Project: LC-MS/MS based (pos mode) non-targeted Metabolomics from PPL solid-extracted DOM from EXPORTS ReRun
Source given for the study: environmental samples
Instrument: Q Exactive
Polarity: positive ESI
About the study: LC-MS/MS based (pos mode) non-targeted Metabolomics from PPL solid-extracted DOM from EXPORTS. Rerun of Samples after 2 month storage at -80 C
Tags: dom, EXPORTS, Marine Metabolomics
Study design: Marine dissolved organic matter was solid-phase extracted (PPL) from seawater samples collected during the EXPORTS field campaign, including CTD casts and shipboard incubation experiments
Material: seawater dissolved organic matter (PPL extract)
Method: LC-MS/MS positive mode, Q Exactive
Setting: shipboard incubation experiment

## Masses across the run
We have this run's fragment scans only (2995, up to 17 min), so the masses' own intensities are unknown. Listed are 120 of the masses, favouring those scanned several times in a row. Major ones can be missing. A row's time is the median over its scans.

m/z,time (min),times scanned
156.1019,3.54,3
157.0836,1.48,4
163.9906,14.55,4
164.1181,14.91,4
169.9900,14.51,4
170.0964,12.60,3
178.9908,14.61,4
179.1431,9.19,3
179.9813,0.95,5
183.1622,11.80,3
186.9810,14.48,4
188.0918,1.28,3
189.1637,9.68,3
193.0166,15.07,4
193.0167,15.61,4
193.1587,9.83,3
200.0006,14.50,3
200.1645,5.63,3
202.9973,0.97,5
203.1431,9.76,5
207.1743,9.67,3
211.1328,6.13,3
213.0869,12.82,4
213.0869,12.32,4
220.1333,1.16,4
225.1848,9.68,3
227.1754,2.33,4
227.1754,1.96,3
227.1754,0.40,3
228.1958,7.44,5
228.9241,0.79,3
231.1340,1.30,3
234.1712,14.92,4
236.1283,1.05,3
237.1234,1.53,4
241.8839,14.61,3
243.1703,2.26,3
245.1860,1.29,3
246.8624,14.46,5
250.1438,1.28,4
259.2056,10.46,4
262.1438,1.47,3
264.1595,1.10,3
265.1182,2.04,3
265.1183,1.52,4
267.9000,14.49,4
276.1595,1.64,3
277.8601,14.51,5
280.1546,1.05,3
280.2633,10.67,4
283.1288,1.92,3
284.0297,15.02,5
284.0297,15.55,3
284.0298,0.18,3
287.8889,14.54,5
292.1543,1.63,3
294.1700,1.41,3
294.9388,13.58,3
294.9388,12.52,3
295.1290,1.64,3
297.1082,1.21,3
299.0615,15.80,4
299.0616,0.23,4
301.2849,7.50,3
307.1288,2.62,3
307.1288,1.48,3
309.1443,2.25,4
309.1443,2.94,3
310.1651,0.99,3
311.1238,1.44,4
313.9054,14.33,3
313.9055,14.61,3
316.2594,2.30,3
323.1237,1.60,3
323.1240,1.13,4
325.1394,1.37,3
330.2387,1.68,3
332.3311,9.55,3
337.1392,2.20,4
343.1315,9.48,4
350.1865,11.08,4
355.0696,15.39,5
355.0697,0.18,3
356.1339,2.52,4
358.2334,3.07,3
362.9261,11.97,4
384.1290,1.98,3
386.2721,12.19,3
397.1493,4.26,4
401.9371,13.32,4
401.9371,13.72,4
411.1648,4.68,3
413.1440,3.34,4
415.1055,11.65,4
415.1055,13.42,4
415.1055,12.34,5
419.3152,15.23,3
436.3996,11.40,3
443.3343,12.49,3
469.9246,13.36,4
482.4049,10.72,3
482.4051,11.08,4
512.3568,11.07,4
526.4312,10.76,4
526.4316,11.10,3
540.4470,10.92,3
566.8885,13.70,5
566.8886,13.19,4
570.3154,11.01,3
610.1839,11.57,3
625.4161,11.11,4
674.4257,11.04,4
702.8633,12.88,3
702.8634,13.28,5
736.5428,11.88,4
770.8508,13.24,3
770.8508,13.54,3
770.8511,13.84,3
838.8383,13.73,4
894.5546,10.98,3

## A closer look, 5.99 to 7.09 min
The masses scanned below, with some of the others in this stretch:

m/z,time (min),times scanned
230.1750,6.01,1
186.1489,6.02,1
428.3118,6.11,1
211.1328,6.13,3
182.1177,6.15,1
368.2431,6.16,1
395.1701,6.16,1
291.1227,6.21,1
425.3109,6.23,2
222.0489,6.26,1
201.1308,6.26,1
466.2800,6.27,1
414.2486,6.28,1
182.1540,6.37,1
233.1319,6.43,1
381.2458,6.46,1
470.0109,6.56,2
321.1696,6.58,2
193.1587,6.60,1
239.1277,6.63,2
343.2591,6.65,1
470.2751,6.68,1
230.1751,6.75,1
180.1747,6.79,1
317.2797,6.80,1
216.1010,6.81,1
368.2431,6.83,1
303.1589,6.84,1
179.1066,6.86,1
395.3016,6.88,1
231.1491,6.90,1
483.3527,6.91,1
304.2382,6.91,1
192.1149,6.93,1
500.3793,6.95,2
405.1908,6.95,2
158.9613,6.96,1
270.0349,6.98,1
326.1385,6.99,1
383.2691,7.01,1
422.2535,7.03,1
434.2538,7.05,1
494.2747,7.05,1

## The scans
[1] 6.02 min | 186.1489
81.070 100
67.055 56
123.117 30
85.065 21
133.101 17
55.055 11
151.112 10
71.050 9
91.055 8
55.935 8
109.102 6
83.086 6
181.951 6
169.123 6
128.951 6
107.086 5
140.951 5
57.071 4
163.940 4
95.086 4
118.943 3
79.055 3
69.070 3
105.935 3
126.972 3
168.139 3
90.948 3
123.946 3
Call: Ion formula C10H20NO2+; adduct and structure open. Estimated probability 1.00.
Peak formulas, by exact mass:
- m/z 55.055 C4H7+
- m/z 67.055 C5H7+
- m/z 71.050 C4H7O+
- m/z 81.070 C6H9+
- m/z 83.086 C6H11+
- m/z 85.065 C5H9O+
- m/z 91.055 C7H7+
- m/z 107.086 C8H11+
- m/z 109.102 C8H13+ (C2H7NO2 lost)
- m/z 123.117 C9H15+ (CH5NO2 lost)
- m/z 133.101 C10H13+ (2 H2O + NH3 lost)
- m/z 151.112 C10H15O+ (H2O + NH3 lost)
- m/z 169.123 C10H17O2+ (NH3 lost)

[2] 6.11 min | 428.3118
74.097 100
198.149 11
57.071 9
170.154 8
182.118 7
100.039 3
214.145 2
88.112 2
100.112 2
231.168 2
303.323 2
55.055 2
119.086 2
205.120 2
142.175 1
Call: Candidate ion formulas, none certain: C22H42N3O5+, score 0.35. Small ions: 74.097 C4H12N+.

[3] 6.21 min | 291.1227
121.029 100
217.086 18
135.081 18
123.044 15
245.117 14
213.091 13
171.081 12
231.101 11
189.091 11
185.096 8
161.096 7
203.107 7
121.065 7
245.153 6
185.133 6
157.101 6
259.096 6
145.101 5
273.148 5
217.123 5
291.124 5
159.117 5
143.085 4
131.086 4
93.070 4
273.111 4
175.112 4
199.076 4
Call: Likely formula C16H18O5 ([M+H]+, ion C16H19O5+). Estimated probability 0.85.
Peak formulas, by exact mass:
- m/z 93.070 C7H9+
- m/z 121.029 C7H5O2+
- m/z 121.065 C8H9O+
- m/z 123.044 C7H7O2+
- m/z 131.086 C10H11+
- m/z 135.081 C9H11O+
- m/z 143.085 C11H11+
- m/z 145.101 C11H13+
- m/z 157.101 C12H13+
- m/z 159.117 C12H15+
- m/z 161.096 C11H13O+
- m/z 171.081 C12H11O+
- m/z 175.112 C12H15O+
- m/z 185.096 C13H13O+
- m/z 185.133 C14H17+
- m/z 189.091 C12H13O2+
- m/z 203.107 C13H15O2+ (C3H4O3 lost)
- m/z 213.091 C14H13O2+ (C2H6O3 lost)
- m/z 217.086 C13H13O3+ (C3H6O2 lost)
- m/z 217.123 C14H17O2+ (C2H2O3 lost)
- m/z 231.101 C14H15O3+ (C2H4O2 lost)
- m/z 245.117 C15H17O3+ (CH2O2 lost)
- m/z 291.124 precursor

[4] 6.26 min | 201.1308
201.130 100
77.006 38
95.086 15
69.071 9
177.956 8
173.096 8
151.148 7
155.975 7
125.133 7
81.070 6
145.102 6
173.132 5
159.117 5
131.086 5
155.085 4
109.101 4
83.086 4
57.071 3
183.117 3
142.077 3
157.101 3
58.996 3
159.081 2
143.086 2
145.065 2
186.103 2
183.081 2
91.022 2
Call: Ion formula C11H21OS+; adduct and structure open. Estimated probability 0.95.
Peak formulas, by exact mass:
- m/z 57.071 C4H9+
- m/z 58.996 C2H3S+
- m/z 69.071 C5H9+
- m/z 77.006 C2H5OS+
- m/z 81.070 C6H9+
- m/z 83.086 C6H11+
- m/z 91.022 C3H7OS+
- m/z 95.086 C7H11+
- m/z 109.101 C8H13+ (C3H8OS lost)
- m/z 125.133 C9H17+ (C2H4OS lost)
- m/z 151.148 C11H19+ (H2OS lost)
- m/z 201.130 precursor

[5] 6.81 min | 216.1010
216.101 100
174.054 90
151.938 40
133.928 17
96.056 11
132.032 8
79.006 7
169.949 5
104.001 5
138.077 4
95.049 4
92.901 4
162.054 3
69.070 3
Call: Ion formula C8H15ClN5+; adduct and structure open. Estimated probability 0.99. Class: Triazines. May be an in-source fragment.
Peak formulas, by exact mass:
- m/z 96.056 C4H6N3+
- m/z 132.032 C4H7ClN3+ (C4H8N2 lost)
- m/z 138.077 C5H8N5+ (C3H7Cl lost)
- m/z 174.054 C5H9ClN5+ (C3H6 lost)
- m/z 216.101 precursor

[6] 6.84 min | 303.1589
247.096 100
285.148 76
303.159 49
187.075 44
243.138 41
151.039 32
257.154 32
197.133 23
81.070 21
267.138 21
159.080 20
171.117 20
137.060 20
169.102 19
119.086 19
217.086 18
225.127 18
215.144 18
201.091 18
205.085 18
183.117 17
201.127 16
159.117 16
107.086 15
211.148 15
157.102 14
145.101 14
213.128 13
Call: Ion formula C18H23O4+; adduct and structure open. Estimated probability 1.00.
Peak formulas, by exact mass:
- m/z 81.070 C6H9+
- m/z 107.086 C8H11+
- m/z 119.086 C9H11+
- m/z 137.060 C8H9O2+
- m/z 145.101 C11H13+
- m/z 151.039 C8H7O3+
- m/z 157.102 C12H13+
- m/z 159.080 C11H11O+
- m/z 159.117 C12H15+
- m/z 169.102 C13H13+
- m/z 171.117 C13H15+
- m/z 183.117 C14H15+
- m/z 187.075 C12H11O2+
- m/z 197.133 C15H17+
- m/z 201.091 C13H13O2+
- m/z 201.127 C14H17O+
- m/z 205.085 C12H13O3+ (C6H10O lost)
- m/z 211.148 C16H19+ (C2H4O4 lost)
- m/z 213.128 C15H17O+ (C3H6O3 lost)
- m/z 215.144 C15H19O+ (C3H4O3 lost)
- m/z 217.086 C13H13O3+ (C5H10O lost)
- m/z 225.127 C16H17O+ (C2H6O3 lost)
- m/z 243.138 C16H19O2+ (C2H4O2 lost)
- m/z 247.096 C14H15O4+ (C4H8 lost)
- m/z 257.154 C17H21O2+ (CH2O2 lost)
- m/z 267.138 C18H19O2+ (2 H2O lost)
- m/z 285.148 C18H21O3+ (H2O lost)
- m/z 303.159 precursor

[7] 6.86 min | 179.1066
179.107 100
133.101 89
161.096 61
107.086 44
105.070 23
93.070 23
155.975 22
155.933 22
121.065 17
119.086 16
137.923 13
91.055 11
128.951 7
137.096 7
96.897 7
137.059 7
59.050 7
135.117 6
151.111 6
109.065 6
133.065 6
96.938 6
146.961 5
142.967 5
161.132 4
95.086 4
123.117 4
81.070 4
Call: Likely formula C11H14O2 ([M+H]+, ion C11H15O2+). Estimated probability 0.77.
Peak formulas, by exact mass:
- m/z 59.050 C3H7O+
- m/z 81.070 C6H9+ (C5H6O2 lost)
- m/z 91.055 C7H7+ (C4H8O2 lost)
- m/z 93.070 C7H9+ (C4H6O2 lost)
- m/z 95.086 C7H11+ (C4H4O2 lost)
- m/z 105.070 C8H9+ (C3H6O2 lost)
- m/z 107.086 C8H11+ (C3H4O2 lost)
- m/z 109.065 C7H9O+ (C4H6O lost)
- m/z 119.086 C9H11+ (C2H4O2 lost)
- m/z 121.065 C8H9O+ (C3H6O lost)
- m/z 123.117 C9H15+ (C2O2 lost)
- m/z 133.065 C9H9O+ (C2H6O lost)
- m/z 133.101 C10H13+ (CH2O2 lost)
- m/z 135.117 C10H15+ (CO2 lost)
- m/z 137.059 C8H9O2+ (C3H6 lost)
- m/z 137.096 C9H13O+ (C2H2O lost)
- m/z 161.096 C11H13O+ (H2O lost)
- m/z 179.107 precursor

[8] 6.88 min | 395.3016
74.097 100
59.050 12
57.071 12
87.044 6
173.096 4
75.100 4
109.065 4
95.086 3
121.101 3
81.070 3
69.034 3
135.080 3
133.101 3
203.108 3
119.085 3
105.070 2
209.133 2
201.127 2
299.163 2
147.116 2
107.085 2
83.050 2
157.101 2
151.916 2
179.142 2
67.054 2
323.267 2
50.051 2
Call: Candidate ion formulas, none certain: C21H39N4O3+, score 0.16. Small ions: 87.044 C4H7O2+, 74.097 C4H12N+.

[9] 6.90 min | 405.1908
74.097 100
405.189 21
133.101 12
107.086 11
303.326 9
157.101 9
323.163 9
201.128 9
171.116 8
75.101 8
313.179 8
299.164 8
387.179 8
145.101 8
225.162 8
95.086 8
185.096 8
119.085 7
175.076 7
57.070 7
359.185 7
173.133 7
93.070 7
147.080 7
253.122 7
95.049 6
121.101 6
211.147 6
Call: Ion formula C22H29O7+; adduct and structure open. Some main peaks are unassigned, so the spectrum may be mixed.

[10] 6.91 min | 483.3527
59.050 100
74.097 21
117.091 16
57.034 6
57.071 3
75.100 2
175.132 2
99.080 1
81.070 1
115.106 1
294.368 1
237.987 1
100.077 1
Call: [M+H]+ of C24H50O9; probably PPG (8), CC(O)COC(C)COC(C)COC(C)COC(C)COC(C)COC(C)COC(C)CO or a near isomer. Estimated probability 0.78.
Ranked candidates for C24H50O9 [M+H]+:
- PPG (8), CC(O)COC(C)COC(C)COC(C)COC(C)COC(C)COC(C)COC(C)CO (43%)
- CC(O)COC(C)COC(C)COC(C)COCC(C)OCC(C)OCC(C)OCC(C)O (6%)
- not listed (51%)
Peak formulas, by exact mass:
- m/z 57.034 C3H5O+
- m/z 59.050 C3H7O+
- m/z 117.091 C6H13O2+

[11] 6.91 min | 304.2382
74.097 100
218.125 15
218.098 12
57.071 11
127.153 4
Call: Best ion formula, uncertain: C18H30N3O+. Estimated probability 0.51.
Peak formulas, by exact mass:
- m/z 57.071 C4H9+
- m/z 74.097 C4H12N+

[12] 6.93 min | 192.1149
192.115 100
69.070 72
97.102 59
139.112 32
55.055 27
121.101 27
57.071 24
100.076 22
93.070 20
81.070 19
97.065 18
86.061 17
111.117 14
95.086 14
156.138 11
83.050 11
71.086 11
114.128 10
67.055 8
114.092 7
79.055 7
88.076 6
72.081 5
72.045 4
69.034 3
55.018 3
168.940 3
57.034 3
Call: Neutral losses: HCl to 156.138. Small ions: 156.138 C9H18NO+, 139.112 C9H15O+, 121.101 C9H13+, 114.128 C7H16N+, 114.092 C6H12NO+, 111.117 C8H15+, 100.076 C5H10NO+, 97.102 C7H13+, 97.065 C6H9O+, 95.086 C7H11+, 93.070 C7H9+, 88.076 C4H10NO+, 86.061 C4H8NO+, 83.050 C5H7O+, 81.070 C6H9+, 79.055 C6H7+, 72.081 C4H10N+, 71.086 C5H11+, 69.070 C5H9+.

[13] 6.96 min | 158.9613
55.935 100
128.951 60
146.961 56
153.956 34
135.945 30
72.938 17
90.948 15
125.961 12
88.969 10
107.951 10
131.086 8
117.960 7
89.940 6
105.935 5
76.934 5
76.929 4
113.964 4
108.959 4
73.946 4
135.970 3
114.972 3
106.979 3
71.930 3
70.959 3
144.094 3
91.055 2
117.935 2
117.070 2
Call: Likely salt cluster ion. Estimated probability 0.80.

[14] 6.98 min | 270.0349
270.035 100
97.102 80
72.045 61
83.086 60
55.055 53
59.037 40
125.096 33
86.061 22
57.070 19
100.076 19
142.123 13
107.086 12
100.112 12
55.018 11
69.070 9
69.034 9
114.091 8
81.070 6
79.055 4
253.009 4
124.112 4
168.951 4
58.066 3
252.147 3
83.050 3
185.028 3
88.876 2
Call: C12H13ClNO2S+ fits the precursor's mass; [M+H]+ of C12H12ClNO2S. Structure not assigned.
Peak formulas, by exact mass:
- m/z 55.018 C3H3O+
- m/z 55.055 C4H7+
- m/z 57.070 C4H9+
- m/z 58.066 C3H8N+
- m/z 69.034 C4H5O+
- m/z 69.070 C5H9+
- m/z 72.045 C3H6NO+
- m/z 79.055 C6H7+
- m/z 81.070 C6H9+
- m/z 83.086 C6H11+
- m/z 86.061 C4H8NO+
- m/z 100.076 C5H10NO+
- m/z 107.086 C8H11+
- m/z 253.009 C12H10ClO2S+ (NH3 lost)
- m/z 270.035 precursor

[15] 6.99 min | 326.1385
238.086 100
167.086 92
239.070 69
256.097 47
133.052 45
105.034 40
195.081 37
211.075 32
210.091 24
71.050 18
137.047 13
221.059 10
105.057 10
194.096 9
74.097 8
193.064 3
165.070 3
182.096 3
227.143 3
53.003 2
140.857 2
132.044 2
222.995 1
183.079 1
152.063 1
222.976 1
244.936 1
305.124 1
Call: Likely formula C19H19NO4 ([M+H]+, ion C19H20NO4+). Estimated probability 0.85.
Peak formulas, by exact mass:
- m/z 71.050 C4H7O+
- m/z 74.097 C4H12N+
- m/z 105.034 C7H5O+
- m/z 105.057 C7H7N+•
- m/z 133.052 C8H7NO+•
- m/z 137.047 C7H7NO2+•
- m/z 167.086 C13H11+
- m/z 194.096 C14H12N+
- m/z 195.081 C14H11O+
- m/z 210.091 C14H12NO+
- m/z 211.075 C14H11O2+
- m/z 221.059 C15H9O2+
- m/z 238.086 C15H12NO2+ (C4H8O2 lost)
- m/z 239.070 C15H11O3+ (C4H9NO lost)
- m/z 256.097 C15H14NO3+ (C4H6O lost)

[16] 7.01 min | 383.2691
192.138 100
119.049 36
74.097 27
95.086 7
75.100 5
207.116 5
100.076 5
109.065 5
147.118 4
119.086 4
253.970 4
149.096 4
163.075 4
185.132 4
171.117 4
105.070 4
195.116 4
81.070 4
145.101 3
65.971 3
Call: Ion formula C24H35N2O2+; adduct and structure open. Estimated probability 0.97.
Peak formulas, by exact mass:
- m/z 74.097 C4H12N+
- m/z 95.086 C7H11+
- m/z 100.076 C5H10NO+
- m/z 109.065 C7H9O+
- m/z 119.049 C8H7O+
- m/z 147.118 C11H15+
- m/z 192.138 C12H18NO+
- m/z 207.116 C16H15+

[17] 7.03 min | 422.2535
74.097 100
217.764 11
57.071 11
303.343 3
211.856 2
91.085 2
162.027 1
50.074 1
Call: Best ion formula, uncertain: C23H36NO6+. A better scan would help confirm this. Estimated probability 0.72.
Peak formulas, by exact mass:
- m/z 57.071 C4H9+
- m/z 74.097 C4H12N+

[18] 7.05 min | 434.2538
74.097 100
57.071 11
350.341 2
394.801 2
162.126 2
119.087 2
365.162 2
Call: Best ion formula, uncertain: C24H36NO6+. Estimated probability 0.57.
Peak formulas, by exact mass:
- m/z 57.071 C4H9+
- m/z 74.097 C4H12N+

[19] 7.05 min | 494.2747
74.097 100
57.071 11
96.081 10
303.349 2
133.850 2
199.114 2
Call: Candidate ion formulas, none certain: C26H40NO8+, score 0.57. Small ions: 96.081 C6H10N+, 74.097 C4H12N+.

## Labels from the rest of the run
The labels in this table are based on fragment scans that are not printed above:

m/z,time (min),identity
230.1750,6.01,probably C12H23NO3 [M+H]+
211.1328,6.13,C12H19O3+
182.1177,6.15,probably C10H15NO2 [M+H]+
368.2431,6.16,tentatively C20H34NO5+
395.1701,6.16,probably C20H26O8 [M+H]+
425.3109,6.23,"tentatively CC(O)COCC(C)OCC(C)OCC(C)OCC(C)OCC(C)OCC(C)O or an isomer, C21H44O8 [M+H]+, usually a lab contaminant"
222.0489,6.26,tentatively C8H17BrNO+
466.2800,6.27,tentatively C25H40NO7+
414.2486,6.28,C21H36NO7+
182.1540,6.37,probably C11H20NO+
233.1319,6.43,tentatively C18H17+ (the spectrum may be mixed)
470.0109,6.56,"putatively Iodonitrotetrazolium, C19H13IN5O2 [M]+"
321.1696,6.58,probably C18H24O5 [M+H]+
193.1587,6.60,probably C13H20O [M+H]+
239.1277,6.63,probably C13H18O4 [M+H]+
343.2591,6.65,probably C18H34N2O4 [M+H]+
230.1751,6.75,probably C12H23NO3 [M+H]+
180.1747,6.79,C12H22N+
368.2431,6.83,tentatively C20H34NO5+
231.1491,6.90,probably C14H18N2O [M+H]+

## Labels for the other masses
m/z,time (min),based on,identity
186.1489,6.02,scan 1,C10H20NO2+
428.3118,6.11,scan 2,unassigned
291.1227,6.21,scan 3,probably C16H18O5 [M+H]+
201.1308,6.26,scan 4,C11H21OS+
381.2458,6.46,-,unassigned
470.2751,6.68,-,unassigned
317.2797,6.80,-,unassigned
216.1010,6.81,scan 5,C8H15ClN5+
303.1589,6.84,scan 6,C18H23O4+
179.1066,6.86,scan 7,probably C11H14O2 [M+H]+
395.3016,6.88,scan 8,unassigned
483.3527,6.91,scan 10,"likely PPG (8) or an isomer, C24H50O9 [M+H]+, usually a lab contaminant"
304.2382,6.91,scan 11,tentatively C18H30N3O+
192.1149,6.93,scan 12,unassigned
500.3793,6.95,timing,"probably [M+NH4]+ of the molecule that gives 483.3527 (likely PPG (8) or an isomer), usually a lab contaminant"
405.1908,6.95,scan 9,probably C22H29O7+ (the spectrum may be mixed)
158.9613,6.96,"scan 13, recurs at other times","probably a salt cluster ion (perhaps background, or a peak's tail)"
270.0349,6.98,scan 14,probably C12H12ClNO2S [M+H]+
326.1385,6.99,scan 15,probably C19H19NO4 [M+H]+
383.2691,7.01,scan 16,C24H35N2O2+
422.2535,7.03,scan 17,tentatively C23H36NO6+
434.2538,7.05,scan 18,tentatively C24H36NO6+
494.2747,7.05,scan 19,unassigned

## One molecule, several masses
- At 6.91 min, 2 masses probably come from one molecule, likely PPG (8) or an isomer (C24H50O9), usually a lab contaminant: 483.3527 [M+H]+ and 500.3793 [M+NH4]+.